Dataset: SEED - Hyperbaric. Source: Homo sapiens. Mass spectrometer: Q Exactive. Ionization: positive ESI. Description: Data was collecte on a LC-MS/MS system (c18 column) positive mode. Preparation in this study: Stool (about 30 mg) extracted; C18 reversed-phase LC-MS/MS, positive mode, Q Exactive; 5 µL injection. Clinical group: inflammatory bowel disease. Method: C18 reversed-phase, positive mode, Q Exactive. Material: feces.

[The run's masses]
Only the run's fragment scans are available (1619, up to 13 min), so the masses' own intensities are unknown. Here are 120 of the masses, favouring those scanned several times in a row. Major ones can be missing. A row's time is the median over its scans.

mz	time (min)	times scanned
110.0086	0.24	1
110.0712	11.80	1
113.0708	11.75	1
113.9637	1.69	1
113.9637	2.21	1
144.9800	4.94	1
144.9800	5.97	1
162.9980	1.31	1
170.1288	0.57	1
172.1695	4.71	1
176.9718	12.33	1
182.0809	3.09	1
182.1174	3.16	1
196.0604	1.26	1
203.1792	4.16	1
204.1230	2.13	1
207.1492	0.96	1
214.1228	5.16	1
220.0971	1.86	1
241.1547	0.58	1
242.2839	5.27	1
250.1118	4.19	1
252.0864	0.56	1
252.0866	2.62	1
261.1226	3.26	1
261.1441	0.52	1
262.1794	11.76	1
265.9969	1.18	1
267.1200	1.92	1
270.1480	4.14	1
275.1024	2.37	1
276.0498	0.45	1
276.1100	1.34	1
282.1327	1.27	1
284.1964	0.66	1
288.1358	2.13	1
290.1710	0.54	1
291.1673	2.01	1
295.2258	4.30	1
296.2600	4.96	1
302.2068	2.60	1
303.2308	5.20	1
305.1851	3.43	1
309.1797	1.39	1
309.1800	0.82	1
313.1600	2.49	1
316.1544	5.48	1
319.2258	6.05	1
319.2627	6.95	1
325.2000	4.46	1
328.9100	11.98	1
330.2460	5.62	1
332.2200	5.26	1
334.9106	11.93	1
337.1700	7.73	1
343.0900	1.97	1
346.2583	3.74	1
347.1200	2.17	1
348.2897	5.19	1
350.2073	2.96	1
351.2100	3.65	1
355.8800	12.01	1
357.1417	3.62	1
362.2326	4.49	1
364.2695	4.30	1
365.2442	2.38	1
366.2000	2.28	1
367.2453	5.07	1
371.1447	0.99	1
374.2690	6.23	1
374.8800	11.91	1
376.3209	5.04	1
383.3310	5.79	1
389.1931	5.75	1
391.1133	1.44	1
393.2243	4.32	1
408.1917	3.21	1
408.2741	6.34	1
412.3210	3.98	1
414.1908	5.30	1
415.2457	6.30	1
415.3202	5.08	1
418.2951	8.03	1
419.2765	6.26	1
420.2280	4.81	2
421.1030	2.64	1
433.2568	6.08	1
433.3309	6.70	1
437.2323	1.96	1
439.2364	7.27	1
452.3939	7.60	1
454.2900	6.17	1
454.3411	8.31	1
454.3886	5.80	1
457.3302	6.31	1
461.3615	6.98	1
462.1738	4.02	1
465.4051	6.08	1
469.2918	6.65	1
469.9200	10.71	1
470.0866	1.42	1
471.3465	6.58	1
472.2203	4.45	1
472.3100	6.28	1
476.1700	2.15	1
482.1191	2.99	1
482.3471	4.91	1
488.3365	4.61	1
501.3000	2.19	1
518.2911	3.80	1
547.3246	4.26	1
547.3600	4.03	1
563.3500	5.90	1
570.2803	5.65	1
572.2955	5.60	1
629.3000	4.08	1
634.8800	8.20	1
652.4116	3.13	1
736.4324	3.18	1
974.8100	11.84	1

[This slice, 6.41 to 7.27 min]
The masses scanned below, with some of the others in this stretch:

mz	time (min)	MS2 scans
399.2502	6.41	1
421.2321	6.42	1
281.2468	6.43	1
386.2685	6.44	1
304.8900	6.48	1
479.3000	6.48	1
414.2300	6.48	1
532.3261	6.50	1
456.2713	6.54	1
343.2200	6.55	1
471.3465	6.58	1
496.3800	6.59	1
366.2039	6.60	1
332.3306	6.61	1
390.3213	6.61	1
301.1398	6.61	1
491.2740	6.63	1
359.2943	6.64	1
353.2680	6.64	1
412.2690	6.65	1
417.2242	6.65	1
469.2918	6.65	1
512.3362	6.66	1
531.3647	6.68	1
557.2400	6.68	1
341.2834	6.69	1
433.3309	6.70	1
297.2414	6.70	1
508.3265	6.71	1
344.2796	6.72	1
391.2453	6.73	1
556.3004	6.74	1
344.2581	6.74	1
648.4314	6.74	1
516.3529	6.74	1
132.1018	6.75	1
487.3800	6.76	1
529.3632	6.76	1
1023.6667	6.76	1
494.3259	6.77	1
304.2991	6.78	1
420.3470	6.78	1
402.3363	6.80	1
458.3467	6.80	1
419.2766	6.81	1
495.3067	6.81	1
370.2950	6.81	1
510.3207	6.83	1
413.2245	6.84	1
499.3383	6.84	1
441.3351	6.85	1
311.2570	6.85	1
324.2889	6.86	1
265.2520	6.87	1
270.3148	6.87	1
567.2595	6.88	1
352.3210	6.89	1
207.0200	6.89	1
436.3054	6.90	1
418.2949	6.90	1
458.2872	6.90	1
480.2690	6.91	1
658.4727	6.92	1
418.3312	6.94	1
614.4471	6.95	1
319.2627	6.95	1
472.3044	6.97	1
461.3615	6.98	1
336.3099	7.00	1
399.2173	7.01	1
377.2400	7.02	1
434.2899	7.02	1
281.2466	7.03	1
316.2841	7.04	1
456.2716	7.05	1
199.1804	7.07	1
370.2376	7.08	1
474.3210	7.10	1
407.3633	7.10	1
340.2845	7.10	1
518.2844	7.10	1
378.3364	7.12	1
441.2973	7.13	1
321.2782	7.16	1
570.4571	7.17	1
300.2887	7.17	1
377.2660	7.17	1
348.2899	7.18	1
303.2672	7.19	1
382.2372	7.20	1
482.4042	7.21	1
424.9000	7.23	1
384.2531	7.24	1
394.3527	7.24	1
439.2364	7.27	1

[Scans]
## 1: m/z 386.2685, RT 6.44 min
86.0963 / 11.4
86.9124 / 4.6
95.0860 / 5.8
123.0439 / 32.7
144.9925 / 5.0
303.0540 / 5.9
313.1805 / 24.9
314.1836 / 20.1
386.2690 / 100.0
Best ion formula, uncertain: C24H36NO3+. (p = 0.71).
Peaks:
86.0963 = C5H12N+
95.0860 = C7H11+
123.0439 = C7H7O2+
313.1805 = C20H25O3+
386.2690 = C24H36NO3+ precursor

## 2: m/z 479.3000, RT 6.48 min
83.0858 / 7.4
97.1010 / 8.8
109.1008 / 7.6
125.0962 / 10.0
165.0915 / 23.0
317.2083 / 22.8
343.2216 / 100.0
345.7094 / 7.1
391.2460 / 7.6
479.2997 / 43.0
Fragments with one fitting formula: 165.0915 C10H13O2+, 125.0962 C8H13O+, 109.1008 C8H13+, 97.1010 C7H13+, 83.0858 C6H11+.

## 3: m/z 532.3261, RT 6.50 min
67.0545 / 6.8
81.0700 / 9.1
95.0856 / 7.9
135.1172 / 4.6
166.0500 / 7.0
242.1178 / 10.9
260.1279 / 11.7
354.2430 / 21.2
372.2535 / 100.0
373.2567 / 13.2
Tentative formulas, best first: C30H46NO7+ 0.83. Assuming C30H46NO7+: fragment formulas: 372.2535 C23H34NO3+, 354.2430 C23H32NO2+, 260.1279 C15H18NO3+, 242.1178 C15H16NO2+, 166.0500 C8H8NO3+, 135.1172 C10H15+, 95.0856 C7H11+, 81.0700 C6H9+, 67.0545 C5H7+.

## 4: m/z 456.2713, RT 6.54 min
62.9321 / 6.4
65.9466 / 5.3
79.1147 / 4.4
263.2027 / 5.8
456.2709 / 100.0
Ion formula C25H39NNaO5+; adduct and structure open. This ion alone may not settle the call.

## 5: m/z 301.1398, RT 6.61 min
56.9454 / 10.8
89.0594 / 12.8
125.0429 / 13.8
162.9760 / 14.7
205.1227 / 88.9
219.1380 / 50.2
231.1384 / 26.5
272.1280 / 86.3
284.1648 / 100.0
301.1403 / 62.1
Best ion formula, uncertain: C16H22NaO4+. This ion alone may not settle the call.

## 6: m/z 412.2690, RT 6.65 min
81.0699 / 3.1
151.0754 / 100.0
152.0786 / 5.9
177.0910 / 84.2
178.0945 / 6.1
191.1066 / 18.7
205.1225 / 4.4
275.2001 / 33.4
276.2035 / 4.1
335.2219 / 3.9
[M+NH4]+ of C22H34O6; probably CCCCCC(CC(CCc1ccc(OC)c(OC)c1)OC(C)=O)OC(C)=O or a near isomer. (p = 0.76). Class: Fatty Acyls.
Peaks:
151.0754 = C9H11O2+
177.0910 = C11H13O2+
191.1066 = C12H15O2+
205.1225 = C13H17O2+
275.2001 = C18H27O2+

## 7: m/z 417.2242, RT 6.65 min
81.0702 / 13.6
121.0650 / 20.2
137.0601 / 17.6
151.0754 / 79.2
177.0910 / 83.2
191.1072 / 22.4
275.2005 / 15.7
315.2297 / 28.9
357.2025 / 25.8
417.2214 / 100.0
Comes out with scan 6, and the two masses fit one molecule, C22H34O6, as [M+NH4]+ there and [M+Na]+ here. Tentatively CCCCCC(CC(CCc1ccc(OC)c(OC)c1)OC(C)=O)OC(C)=O or a related isomer (C22H34O6, [M+Na]+). (p = 0.68). Class: Fatty Acyls.
Peaks:
81.0702 = C6H9+
121.0650 = C8H9O+
137.0601 = C8H9O2+
151.0754 = C9H11O2+
177.0910 = C11H13O2+
191.1072 = C12H15O2+
275.2005 = C18H27O2+
315.2297 = C19H32NaO2+
357.2025 = C20H30NaO4+
417.2214 = C22H34NaO6+ precursor

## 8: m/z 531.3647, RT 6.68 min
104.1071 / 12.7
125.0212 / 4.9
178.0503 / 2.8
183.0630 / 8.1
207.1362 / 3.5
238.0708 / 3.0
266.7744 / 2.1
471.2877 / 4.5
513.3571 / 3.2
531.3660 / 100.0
Best ion formula, uncertain: C30H52NaO6+.

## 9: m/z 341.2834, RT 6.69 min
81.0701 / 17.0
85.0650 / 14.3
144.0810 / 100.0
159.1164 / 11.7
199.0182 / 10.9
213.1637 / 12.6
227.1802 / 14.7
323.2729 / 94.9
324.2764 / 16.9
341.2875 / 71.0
Neutral losses: H2O to 323.2729. Fragments with one fitting formula: 159.1164 C12H15+, 85.0650 C5H9O+, 81.0701 C6H9+.

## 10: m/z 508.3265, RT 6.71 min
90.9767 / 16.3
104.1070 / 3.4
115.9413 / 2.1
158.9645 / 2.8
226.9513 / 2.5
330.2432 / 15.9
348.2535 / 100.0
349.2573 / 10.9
Best ion formula, uncertain: C28H46NO7+. (p = 0.79).
Peaks:
330.2432 = C21H32NO2+
348.2535 = C21H34NO3+

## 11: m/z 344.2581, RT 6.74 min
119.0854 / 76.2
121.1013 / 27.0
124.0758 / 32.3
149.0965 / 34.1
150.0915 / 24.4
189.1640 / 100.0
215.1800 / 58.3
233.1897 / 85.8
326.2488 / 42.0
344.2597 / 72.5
Ion formula C22H34NO2+; adduct and structure open. (p = 0.98).
Peaks:
119.0854 = C9H11+
121.1013 = C9H13+
124.0758 = C7H10NO+
149.0965 = C10H13O+
150.0915 = C9H12NO+
189.1640 = C14H21+
215.1800 = C16H23+
233.1897 = C16H25O+
326.2488 = C22H32NO+
344.2597 = C22H34NO2+ precursor

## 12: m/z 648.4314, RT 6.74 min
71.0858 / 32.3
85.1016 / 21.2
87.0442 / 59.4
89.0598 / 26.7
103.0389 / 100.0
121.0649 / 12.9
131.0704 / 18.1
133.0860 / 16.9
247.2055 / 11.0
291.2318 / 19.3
C33H62NO11+; most likely C33H58O11 as [M+NH4]+. No structure assigned. (p = 0.98). Class: Phenol ethers.
Peaks:
71.0858 = C5H11+
85.1016 = C6H13+
87.0442 = C4H7O2+
89.0598 = C4H9O2+
103.0389 = C4H7O3+
121.0649 = C8H9O+
131.0704 = C6H11O3+
133.0860 = C6H13O3+
247.2055 = C17H27O+
291.2318 = C19H31O2+
Possible structures for C33H58O11 [M+NH4]+ (probability):
CCCCCCCCCc1ccc(OCCOCCOCCOCCOCCOCCOCCOCCOCC(=O)O)cc1 (in silico): 11%
CCC(C)CCC(CC)c1ccc(OCCOCCOCCOCCOCCOCCOCCOCCOCC(=O)O)cc1: 5%
not listed: 84%

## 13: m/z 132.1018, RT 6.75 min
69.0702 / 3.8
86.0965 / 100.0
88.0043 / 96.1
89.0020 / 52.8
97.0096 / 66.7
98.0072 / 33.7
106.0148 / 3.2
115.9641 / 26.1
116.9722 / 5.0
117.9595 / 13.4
Tentatively Leucine, CC(C)CC(N)C(=O)O or a related isomer (C6H13NO2, [M+H]+). Much of the strong signal is not assigned to this ion.

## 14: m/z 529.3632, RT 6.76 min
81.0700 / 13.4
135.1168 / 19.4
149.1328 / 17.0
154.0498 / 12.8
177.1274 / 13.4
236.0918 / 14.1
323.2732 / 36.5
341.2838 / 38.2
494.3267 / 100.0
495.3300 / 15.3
C31H49N2O5+; most likely C31H45NO5 as [M+NH4]+. No structure assigned. (p = 0.92). Class: Steroids and steroid derivatives.
Peaks:
81.0700 = C6H9+
135.1168 = C10H15+
149.1328 = C11H17+
154.0498 = C7H8NO3+
177.1274 = C12H17O+
236.0918 = C12H14NO4+
323.2732 = C24H35+
341.2838 = C24H37O+
494.3267 = C31H44NO4+
Possible structures for C31H45NO5 [M+NH4]+ (probability):
CC(CCC(=O)Nc1ccc(O)c(C(=O)O)c1)C1CCC2C3CCC4CC(O)CCC4(C)C3CCC12C (in silico): 15%
CC(CCC(=O)Nc1ccc(O)c(C(=O)O)c1)C1CCC2C3C(O)CC4CCCCC4(C)C3CCC12C: 6%
not listed: 79%

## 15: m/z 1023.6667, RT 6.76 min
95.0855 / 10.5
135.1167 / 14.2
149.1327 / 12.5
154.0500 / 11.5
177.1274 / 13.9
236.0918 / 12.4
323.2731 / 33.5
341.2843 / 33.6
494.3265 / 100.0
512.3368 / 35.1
Comes out with scan 14, and together they fit one molecule, C31H45NO5, as [M+NH4]+ there and [2M+H]+ here. That would make the ion C62H91N2O10+.
Peaks:
95.0855 = C7H11+
135.1167 = C10H15+
149.1327 = C11H17+
154.0500 = C7H8NO3+
177.1274 = C12H17O+
236.0918 = C12H14NO4+
323.2731 = C24H35+
341.2843 = C24H37O+
494.3265 = C31H44NO4+
512.3368 = C31H46NO5+

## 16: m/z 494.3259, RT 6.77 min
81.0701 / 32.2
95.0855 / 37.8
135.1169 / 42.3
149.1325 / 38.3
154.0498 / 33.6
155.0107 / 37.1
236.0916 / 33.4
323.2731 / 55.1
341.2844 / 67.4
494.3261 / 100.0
Appears at about the same time as scan 14, and the two masses fit one molecule, C31H45NO5, as [M+NH4]+ there and [M+H-H2O]+ here. That would make the ion C31H44NO4+.
Peaks:
81.0701 = C6H9+
95.0855 = C7H11+
135.1169 = C10H15+
149.1325 = C11H17+
154.0498 = C7H8NO3+
236.0916 = C12H14NO4+
323.2731 = C24H35+
341.2844 = C24H37O+
494.3261 = C31H44NO4+ precursor

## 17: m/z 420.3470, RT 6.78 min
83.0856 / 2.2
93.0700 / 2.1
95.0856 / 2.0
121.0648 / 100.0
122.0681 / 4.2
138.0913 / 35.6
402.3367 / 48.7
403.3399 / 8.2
C26H46NO3+; most likely C26H45NO3 as [M+H]+. No structure assigned. (p = 0.99). Class: Phenols.
Peaks:
121.0648 = C8H9O+
138.0913 = C8H12NO+
402.3367 = C26H44NO2+
Possible structures for C26H45NO3 [M+H]+ (probability):
12-hydroxy-N-[2-(4-hydroxyphenyl)ethyl]octadecanamide, CCCCCCC(O)CCCCCCCCCCC(=O)NCCc1ccc(O)cc1: 24%
CCCCCCCCCC(O)CCCCCCCC(=O)NCCc1ccc(O)cc1 (in silico): 3%
not listed: 73%

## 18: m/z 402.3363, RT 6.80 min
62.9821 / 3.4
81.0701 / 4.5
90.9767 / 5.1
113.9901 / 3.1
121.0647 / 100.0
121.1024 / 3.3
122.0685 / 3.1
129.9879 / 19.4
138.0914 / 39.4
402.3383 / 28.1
Comes out with scan 17, and together they fit one molecule, C26H45NO3, as [M+H]+ there and [M+H-H2O]+ here. The ion is then C26H44NO2+.
Peaks:
81.0701 = C6H9+
121.0647 = C8H9O+
138.0914 = C8H12NO+
402.3383 = C26H44NO2+ precursor

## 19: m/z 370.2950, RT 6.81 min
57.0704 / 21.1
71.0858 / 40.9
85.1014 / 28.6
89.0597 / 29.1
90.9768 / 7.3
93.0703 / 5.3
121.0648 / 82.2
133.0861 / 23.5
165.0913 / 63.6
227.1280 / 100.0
C21H40NO4+; most likely C21H36O4 as [M+NH4]+. No structure assigned. (p = 0.98). Class: Phenol ethers.
Peaks:
57.0704 = C4H9+
71.0858 = C5H11+
85.1014 = C6H13+
93.0703 = C7H9+
121.0648 = C8H9O+
165.0913 = C10H13O2+
227.1280 = C12H19O4+

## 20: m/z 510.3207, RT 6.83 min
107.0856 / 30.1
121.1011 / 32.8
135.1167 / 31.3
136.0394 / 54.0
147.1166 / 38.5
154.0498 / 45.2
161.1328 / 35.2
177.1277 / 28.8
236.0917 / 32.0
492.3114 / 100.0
Best ion formula, uncertain: C31H44NO5+. (p = 0.78). Class: Steroids and steroid derivatives.
Peaks:
107.0856 = C8H11+
121.1011 = C9H13+
135.1167 = C10H15+
136.0394 = C7H6NO2+
147.1166 = C11H15+
154.0498 = C7H8NO3+
161.1328 = C12H17+
177.1277 = C12H17O+
236.0917 = C12H14NO4+
492.3114 = C31H42NO4+

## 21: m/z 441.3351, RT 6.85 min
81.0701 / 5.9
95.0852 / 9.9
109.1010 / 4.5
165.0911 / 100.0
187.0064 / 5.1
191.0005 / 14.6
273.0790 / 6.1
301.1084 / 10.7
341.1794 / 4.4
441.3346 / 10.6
Best ion formula, uncertain: C29H45O3+. (p = 0.58).
Peaks:
81.0701 = C6H9+
95.0852 = C7H11+
109.1010 = C8H13+
165.0911 = C10H13O2+
441.3346 = C29H45O3+ precursor
Possible structures for C29H44O3 [M+H]+ (probability):
13'-hydroxy-alpha-tocotrienol, CC(=CCCC(C)=CCCC(C)=CCCC1(C)CCc2c(C)c(O)c(C)c(C)c2O1)CO: 15%
not listed: 85%

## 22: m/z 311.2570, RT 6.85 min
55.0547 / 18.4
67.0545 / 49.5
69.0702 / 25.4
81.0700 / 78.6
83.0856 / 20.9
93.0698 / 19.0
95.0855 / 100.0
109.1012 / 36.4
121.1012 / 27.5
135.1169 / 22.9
Ion formula C19H35O3+; adduct and structure open. (p = 1.00). Class: Fatty Acyls.
Peaks:
55.0547 = C4H7+
67.0545 = C5H7+
69.0702 = C5H9+
81.0700 = C6H9+
83.0856 = C6H11+
93.0698 = C7H9+
95.0855 = C7H11+
109.1012 = C8H13+
121.1012 = C9H13+
135.1169 = C10H15+

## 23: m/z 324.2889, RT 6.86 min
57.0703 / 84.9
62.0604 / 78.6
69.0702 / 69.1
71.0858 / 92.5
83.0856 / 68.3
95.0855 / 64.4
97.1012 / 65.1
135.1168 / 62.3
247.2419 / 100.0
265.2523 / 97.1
NAE 18:2, C20H37NO2, [M+H]+; N-acylethanolamine by its class-specific fragments. Double-bond position and branching are not determined.
Peaks:
57.0703 = C4H9+
62.0604 = C2H8NO+
69.0702 = C5H9+
71.0858 = C5H11+
83.0856 = C6H11+
95.0855 = C7H11+
97.1012 = C7H13+
135.1168 = C10H15+
247.2419 = C18H31+
265.2523 = C18H33O+

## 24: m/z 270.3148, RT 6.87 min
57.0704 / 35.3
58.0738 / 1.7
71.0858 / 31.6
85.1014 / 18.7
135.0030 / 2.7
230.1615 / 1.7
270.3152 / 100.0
Ion formula C18H40N+; adduct and structure open. (p = 1.00). Class: Organonitrogen compounds.
Peaks:
57.0704 = C4H9+
71.0858 = C5H11+
85.1014 = C6H13+
270.3152 = C18H40N+ precursor

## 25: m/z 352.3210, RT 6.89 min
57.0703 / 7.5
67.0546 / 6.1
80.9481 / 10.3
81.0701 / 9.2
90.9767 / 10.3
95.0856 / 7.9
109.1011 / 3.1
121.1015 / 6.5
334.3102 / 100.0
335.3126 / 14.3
Ion formula C22H42NO2+; adduct and structure open. (p = 0.98).
Peaks:
57.0703 = C4H9+
67.0546 = C5H7+
81.0701 = C6H9+
95.0856 = C7H11+
121.1015 = C9H13+
334.3102 = C22H40NO+

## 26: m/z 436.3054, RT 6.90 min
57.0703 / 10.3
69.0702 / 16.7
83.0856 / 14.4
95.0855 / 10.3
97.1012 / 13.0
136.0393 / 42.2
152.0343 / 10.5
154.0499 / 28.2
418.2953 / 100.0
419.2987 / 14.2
Ion formula C25H42NO5+; adduct and structure open. (p = 1.00). Class: Benzene and substituted derivatives.
Peaks:
57.0703 = C4H9+
69.0702 = C5H9+
83.0856 = C6H11+
95.0855 = C7H11+
97.1012 = C7H13+
136.0393 = C7H6NO2+
152.0343 = C7H6NO3+
154.0499 = C7H8NO3+
418.2953 = C25H40NO4+

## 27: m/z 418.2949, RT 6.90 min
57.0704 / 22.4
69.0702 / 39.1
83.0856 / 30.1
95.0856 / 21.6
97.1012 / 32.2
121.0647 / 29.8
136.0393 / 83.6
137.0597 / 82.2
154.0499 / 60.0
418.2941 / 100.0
Ion formula C25H40NO4+; adduct and structure open. (p = 1.00). Class: Benzene and substituted derivatives.
Peaks:
57.0704 = C4H9+
69.0702 = C5H9+
83.0856 = C6H11+
95.0856 = C7H11+
97.1012 = C7H13+
121.0647 = C8H9O+
136.0393 = C7H6NO2+
137.0597 = C8H9O2+
154.0499 = C7H8NO3+
418.2941 = C25H40NO4+ precursor

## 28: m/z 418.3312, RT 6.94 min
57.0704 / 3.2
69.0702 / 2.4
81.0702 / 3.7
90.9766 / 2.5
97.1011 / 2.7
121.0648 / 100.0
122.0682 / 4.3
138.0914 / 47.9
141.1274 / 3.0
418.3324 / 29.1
C26H44NO3+; most likely C26H43NO3 as [M+H]+. No structure assigned. (p = 0.81). Class: Phenols.
Peaks:
121.0648 = C8H9O+
138.0914 = C8H12NO+
418.3324 = C26H44NO3+ precursor

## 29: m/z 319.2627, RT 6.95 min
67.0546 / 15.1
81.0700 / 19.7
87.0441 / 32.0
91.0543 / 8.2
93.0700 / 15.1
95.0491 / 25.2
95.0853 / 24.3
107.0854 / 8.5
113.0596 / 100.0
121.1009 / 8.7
Ion formula C21H35O2+; adduct and structure open. (p = 1.00).
Peaks:
67.0546 = C5H7+
81.0700 = C6H9+
87.0441 = C4H7O2+
91.0543 = C7H7+
93.0700 = C7H9+
95.0491 = C6H7O+
95.0853 = C7H11+
107.0854 = C8H11+
113.0596 = C6H9O2+
121.1009 = C9H13+

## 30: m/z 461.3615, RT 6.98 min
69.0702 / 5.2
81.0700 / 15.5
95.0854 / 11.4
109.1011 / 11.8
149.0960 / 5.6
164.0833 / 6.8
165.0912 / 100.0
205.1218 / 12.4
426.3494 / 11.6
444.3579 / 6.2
Ion formula C29H49O4+; adduct and structure open. (p = 1.00). Class: Prenol lipids.
Peaks:
69.0702 = C5H9+
81.0700 = C6H9+
95.0854 = C7H11+
109.1011 = C8H13+
149.0960 = C10H13O+
165.0912 = C10H13O2+
205.1218 = C13H17O2+
426.3494 = C29H46O2+•

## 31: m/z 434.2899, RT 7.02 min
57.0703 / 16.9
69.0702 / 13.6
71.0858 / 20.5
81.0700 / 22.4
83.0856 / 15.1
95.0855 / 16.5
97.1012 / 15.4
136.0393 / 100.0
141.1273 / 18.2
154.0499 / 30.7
Ion formula C25H40NO5+; adduct and structure open. (p = 1.00). Class: Benzene and substituted derivatives.
Peaks:
57.0703 = C4H9+
69.0702 = C5H9+
71.0858 = C5H11+
81.0700 = C6H9+
83.0856 = C6H11+
95.0855 = C7H11+
97.1012 = C7H13+
136.0393 = C7H6NO2+
141.1273 = C9H17O+
154.0499 = C7H8NO3+

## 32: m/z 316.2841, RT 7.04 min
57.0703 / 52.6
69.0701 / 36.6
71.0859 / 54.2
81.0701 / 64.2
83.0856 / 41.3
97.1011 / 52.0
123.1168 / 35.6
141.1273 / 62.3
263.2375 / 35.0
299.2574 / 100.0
Ion formula C18H38NO3+; adduct and structure open. (p = 1.00). Class: Fatty Acyls.
Peaks:
57.0703 = C4H9+
69.0701 = C5H9+
71.0859 = C5H11+
81.0701 = C6H9+
83.0856 = C6H11+
97.1011 = C7H13+
123.1168 = C9H15+
141.1273 = C9H17O+
263.2375 = C18H31O+
299.2574 = C18H35O3+

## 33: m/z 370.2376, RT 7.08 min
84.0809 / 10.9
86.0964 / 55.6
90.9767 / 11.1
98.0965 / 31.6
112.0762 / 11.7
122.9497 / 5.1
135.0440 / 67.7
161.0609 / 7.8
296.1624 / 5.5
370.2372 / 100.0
C23H32NO3+; most likely C23H31NO3 as [M+H]+. No structure assigned. (p = 0.93). Class: Benzodioxoles.
Peaks:
84.0809 = C5H10N+
86.0964 = C5H12N+
98.0965 = C6H12N+
112.0762 = C6H10NO+
135.0440 = C8H7O2+
370.2372 = C23H32NO3+ precursor

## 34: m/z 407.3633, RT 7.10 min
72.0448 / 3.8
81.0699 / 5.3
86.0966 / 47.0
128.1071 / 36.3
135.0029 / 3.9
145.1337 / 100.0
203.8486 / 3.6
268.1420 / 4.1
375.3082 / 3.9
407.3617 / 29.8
C25H47N2O2+; most likely C25H46N2O2 as [M+H]+. No structure assigned. (p = 0.94). Class: Carboximidic acids and derivatives.
Peaks:
81.0699 = C6H9+
86.0966 = C5H12N+
128.1071 = C7H14NO+
145.1337 = C7H17N2O+
407.3617 = C25H47N2O2+ precursor

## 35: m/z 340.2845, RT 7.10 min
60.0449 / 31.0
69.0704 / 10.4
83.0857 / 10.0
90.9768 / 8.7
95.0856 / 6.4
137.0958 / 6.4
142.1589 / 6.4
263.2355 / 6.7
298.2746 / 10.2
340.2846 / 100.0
Ion formula C20H38NO3+; adduct and structure open. (p = 0.98).
Peaks:
60.0449 = C2H6NO+
69.0704 = C5H9+
83.0857 = C6H11+
95.0856 = C7H11+
137.0958 = C9H13O+
142.1589 = C9H20N+
298.2746 = C18H36NO2+
340.2846 = C20H38NO3+ precursor

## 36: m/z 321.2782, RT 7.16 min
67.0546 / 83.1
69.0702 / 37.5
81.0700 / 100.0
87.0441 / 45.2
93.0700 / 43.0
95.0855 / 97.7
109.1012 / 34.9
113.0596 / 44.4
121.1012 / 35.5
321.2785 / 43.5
Ion formula C21H37O2+; adduct and structure open. (p = 1.00).
Peaks:
67.0546 = C5H7+
69.0702 = C5H9+
81.0700 = C6H9+
87.0441 = C4H7O2+
93.0700 = C7H9+
95.0855 = C7H11+
109.1012 = C8H13+
113.0596 = C6H9O2+
121.1012 = C9H13+
321.2785 = C21H37O2+ precursor

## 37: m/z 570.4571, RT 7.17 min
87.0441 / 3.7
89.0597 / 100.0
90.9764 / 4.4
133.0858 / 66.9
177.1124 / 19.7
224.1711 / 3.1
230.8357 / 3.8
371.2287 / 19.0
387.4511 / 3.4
C29H64NO9+; most likely C29H60O9 as [M+NH4]+. No structure assigned. (p = 0.95).
Peaks:
89.0597 = C4H9O2+
133.0858 = C6H13O3+
177.1124 = C8H17O4+
371.2287 = C16H35O9+
Possible structures for C29H60O9 [M+NH4]+ (probability):
CCCCCCCCCCCC(C)OCCOCCOCCOCCOCCOCCOCCOCCO: 26%
CCCCCCCCCCCCCOCCOCCOCCOCCOCCOCCOCCOCCO: 14%
CCCCCCCCCCC(CC)OCCOCCOCCOCCOCCOCCOCCOCCO (in silico): 4%
CCCCCCC(CCCCCC)OCCOCCOCCOCCOCCOCCOCCOCCO (in silico): 3%
not listed: 53%

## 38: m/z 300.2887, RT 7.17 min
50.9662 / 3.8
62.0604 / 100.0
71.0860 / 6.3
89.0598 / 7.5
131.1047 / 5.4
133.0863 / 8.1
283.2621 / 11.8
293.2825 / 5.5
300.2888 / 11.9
Fragments are those of a N-acylethanolamine. Mass fits NAE 16:0, C18H37NO2, as [M+H]+. Branching and the place of the chain on the backbone are not determined.
Peaks:
62.0604 = C2H8NO+
71.0860 = C5H11+
283.2621 = C18H35O2+
300.2888 = C18H38NO2+ precursor

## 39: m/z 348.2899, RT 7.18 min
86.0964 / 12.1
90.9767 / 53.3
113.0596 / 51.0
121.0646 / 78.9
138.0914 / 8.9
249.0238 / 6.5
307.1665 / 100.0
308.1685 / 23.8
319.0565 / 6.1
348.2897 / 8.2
Best ion formula, uncertain: C22H38NO2+. Much of the strong signal is not assigned to this ion.

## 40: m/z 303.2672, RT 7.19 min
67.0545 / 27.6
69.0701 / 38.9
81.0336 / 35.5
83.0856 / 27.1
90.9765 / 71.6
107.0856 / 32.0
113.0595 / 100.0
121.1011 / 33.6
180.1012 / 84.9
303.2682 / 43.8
Best ion formula, uncertain: C21H35O+. (p = 0.63).
Peaks:
67.0545 = C5H7+
69.0701 = C5H9+
81.0336 = C5H5O+
83.0856 = C6H11+
107.0856 = C8H11+
121.1011 = C9H13+
303.2682 = C21H35O+ precursor

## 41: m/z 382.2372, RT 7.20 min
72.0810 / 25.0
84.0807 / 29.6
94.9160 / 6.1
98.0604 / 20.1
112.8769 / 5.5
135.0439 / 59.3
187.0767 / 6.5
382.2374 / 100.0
Tentatively O=C(C=CC=CCCCCCCC=Cc1ccc2c(c1)OCO2)N1CCCC1 or a related isomer (C24H31NO3, [M+H]+). (p = 0.56). Class: Benzodioxoles.
Peaks:
72.0810 = C4H10N+
84.0807 = C5H10N+
98.0604 = C5H8NO+
135.0439 = C8H7O2+
382.2374 = C24H32NO3+ precursor

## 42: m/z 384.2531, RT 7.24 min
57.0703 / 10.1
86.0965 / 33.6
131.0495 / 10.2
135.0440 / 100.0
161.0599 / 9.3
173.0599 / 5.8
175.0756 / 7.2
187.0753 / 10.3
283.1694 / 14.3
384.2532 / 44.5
Neutral formula C24H33NO3 ([M+H]+); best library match guineensine, SMILES c1(C=CCCCCCCC=CC=CC(=O)NCC(C)C)ccc2c(c1)OCO2. Chain, branch and double-bond positions are not determined. Compound class: Organoheterocyclic compounds > Benzodioxoles.
Peaks:
57.0703 = C4H9+
86.0965 = C5H12N+
131.0495 = C9H7O+
135.0440 = C8H7O2+
161.0599 = C10H9O2+
173.0599 = C11H9O2+
175.0756 = C11H11O2+
187.0753 = C12H11O2+
283.1694 = C19H23O2+
384.2532 = C24H34NO3+ precursor

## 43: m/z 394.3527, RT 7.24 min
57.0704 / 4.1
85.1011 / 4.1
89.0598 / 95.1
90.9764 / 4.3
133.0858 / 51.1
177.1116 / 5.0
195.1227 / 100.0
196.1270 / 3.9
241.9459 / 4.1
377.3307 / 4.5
C21H48NO5+; most likely C21H44O5 as [M+NH4]+. No structure assigned. (p = 0.97). Class: Organooxygen compounds.
Peaks:
57.0704 = C4H9+
85.1011 = C6H13+
195.1227 = C8H19O5+
Possible structures for C21H44O5 [M+NH4]+ (probability):
2-[2-[2-(2-tridecoxyethoxy)ethoxy]ethoxy]ethanol, CCCCCCCCCCCCCOCCOCCOCCOCCO: 13%
2-[2-[2-(2-tridecan-7-yloxyethoxy)ethoxy]ethoxy]ethanol, CCCCCCC(CCCCCC)OCCOCCOCCOCCO: 6%
CCCCCCCCCCCC(C)OCCOCCOCCOCCO (in silico): 4%
not listed: 77%

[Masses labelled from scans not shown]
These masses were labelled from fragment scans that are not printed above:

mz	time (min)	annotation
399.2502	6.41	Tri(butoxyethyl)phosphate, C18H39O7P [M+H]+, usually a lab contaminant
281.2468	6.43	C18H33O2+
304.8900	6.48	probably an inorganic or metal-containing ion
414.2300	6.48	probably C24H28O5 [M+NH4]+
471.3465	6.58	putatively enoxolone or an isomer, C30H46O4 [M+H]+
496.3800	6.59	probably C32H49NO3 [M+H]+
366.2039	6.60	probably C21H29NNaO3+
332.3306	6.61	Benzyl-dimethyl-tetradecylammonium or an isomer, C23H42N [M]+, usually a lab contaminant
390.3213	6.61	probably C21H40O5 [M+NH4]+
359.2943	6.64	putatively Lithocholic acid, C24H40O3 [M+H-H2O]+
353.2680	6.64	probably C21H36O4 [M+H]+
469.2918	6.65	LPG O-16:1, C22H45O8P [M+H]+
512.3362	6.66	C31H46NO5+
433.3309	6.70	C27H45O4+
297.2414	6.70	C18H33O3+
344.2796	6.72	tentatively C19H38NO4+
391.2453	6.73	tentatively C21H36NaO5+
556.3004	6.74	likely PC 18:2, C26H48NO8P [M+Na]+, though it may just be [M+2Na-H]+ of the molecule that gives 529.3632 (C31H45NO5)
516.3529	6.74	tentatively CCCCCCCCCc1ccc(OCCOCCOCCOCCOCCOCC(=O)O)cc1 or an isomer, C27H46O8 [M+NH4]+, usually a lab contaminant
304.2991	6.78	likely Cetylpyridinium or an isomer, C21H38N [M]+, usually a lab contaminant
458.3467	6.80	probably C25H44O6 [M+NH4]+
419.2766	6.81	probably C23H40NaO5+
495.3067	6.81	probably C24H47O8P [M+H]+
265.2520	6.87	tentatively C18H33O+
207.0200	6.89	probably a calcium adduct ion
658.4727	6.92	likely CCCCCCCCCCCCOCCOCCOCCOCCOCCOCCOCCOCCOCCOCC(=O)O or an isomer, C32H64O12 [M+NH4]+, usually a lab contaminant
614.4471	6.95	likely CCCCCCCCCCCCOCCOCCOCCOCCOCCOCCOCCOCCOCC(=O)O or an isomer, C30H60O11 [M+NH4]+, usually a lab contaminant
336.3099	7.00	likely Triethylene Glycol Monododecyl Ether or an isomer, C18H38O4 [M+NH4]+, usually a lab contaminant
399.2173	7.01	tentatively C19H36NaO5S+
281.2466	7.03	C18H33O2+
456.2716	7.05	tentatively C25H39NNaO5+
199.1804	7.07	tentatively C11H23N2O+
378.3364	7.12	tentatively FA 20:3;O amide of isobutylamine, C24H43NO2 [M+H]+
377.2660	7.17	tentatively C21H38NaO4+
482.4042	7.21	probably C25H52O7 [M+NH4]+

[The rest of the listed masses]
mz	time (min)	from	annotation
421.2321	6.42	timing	probably [M+Na]+ of the molecule that gives 399.2502 (Tri(butoxyethyl)phosphate), usually a lab contaminant
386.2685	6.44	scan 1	tentatively C24H36NO3+
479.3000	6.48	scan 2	unknown
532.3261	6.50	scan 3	unknown
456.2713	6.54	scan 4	probably C25H39NNaO5+
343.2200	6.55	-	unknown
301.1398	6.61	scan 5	tentatively C16H22NaO4+
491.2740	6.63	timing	probably [M+Na]+ of the molecule that gives 469.2918 (LPG O-16:1)
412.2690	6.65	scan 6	likely CCCCCC(CC(CCc1ccc(OC)c(OC)c1)OC(C)=O)OC(C)=O or an isomer, C22H34O6 [M+NH4]+
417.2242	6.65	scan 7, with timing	probably [M+Na]+ of the molecule that gives 412.2690 (likely CCCCCC(CC(CCc1ccc(OC)c(OC)c1)OC(C)=O)OC(C)=O or an isomer)
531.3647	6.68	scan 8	tentatively C30H52NaO6+
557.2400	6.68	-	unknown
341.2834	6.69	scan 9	unknown
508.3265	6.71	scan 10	tentatively C28H46NO7+
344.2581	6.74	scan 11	C22H34NO2+
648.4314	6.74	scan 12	probably C33H58O11 [M+NH4]+
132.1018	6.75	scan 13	tentatively Leucine or an isomer, C6H13NO2 [M+H]+ (the spectrum may be mixed)
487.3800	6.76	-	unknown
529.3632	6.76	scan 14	probably C31H45NO5 [M+NH4]+
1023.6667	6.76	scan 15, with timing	probably [2M+H]+ of the molecule that gives 529.3632 (C31H45NO5)
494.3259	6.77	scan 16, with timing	probably [M+H-H2O]+ of the molecule that gives 529.3632 (C31H45NO5)
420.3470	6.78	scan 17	probably C26H45NO3 [M+H]+
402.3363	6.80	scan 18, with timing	probably [M+H-H2O]+ of the molecule that gives 420.3470 (C26H45NO3)
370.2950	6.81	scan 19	probably C21H36O4 [M+NH4]+
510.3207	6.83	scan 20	tentatively C31H44NO5+
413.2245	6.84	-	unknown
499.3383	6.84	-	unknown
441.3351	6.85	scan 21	tentatively C29H45O3+
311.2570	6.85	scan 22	C19H35O3+
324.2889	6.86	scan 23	NAE 18:2, C20H37NO2 [M+H]+
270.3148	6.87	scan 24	C18H40N+
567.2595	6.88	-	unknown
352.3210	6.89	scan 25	C22H42NO2+
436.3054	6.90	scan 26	C25H42NO5+
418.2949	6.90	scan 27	C25H40NO4+
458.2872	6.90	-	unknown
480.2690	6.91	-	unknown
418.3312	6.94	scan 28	probably C26H43NO3 [M+H]+
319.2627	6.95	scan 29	C21H35O2+
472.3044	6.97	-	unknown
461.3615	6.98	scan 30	C29H49O4+
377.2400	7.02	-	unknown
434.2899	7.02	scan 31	C25H40NO5+
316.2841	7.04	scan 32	C18H38NO3+
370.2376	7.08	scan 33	probably C23H31NO3 [M+H]+
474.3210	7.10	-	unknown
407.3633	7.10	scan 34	probably C25H46N2O2 [M+H]+
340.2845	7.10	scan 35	C20H38NO3+
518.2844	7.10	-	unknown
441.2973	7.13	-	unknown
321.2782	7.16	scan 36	C21H37O2+
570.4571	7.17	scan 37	probably C29H60O9 [M+NH4]+
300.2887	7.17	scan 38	NAE 16:0, C18H37NO2 [M+H]+
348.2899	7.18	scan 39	tentatively C22H38NO2+ (the spectrum may be mixed)
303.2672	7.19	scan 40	tentatively C21H35O+
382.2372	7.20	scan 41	tentatively O=C(C=CC=CCCCCCCC=Cc1ccc2c(c1)OCO2)N1CCCC1 or an isomer, C24H31NO3 [M+H]+
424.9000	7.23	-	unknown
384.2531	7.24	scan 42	putatively guineensine or an isomer, C24H33NO3 [M+H]+
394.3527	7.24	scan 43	probably C21H44O5 [M+NH4]+
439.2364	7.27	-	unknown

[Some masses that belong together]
- At 6.41 min, 2 masses probably come from one molecule, Tri(butoxyethyl)phosphate (C18H39O7P), usually a lab contaminant: 399.2502 [M+H]+ and 421.2321 [M+Na]+.
- At 6.65 min, 2 masses probably come from one molecule, likely CCCCCC(CC(CCc1ccc(OC)c(OC)c1)OC(C)=O)OC(C)=O or an isomer (C22H34O6): 412.2690 [M+NH4]+ and 417.2242 [M+Na]+.
- At 6.65 min, 2 masses probably come from one molecule, LPG O-16:1 (C22H45O8P): 469.2918 [M+H]+ and 491.2740 [M+Na]+.
- At 6.76 min, 3 masses probably come from one molecule, C31H45NO5: 529.3632 [M+NH4]+, 494.3259 [M+H-H2O]+ and 1023.6667 [2M+H]+.
- At 6.78 min, 2 masses probably come from one molecule, C26H45NO3: 420.3470 [M+H]+ and 402.3363 [M+H-H2O]+.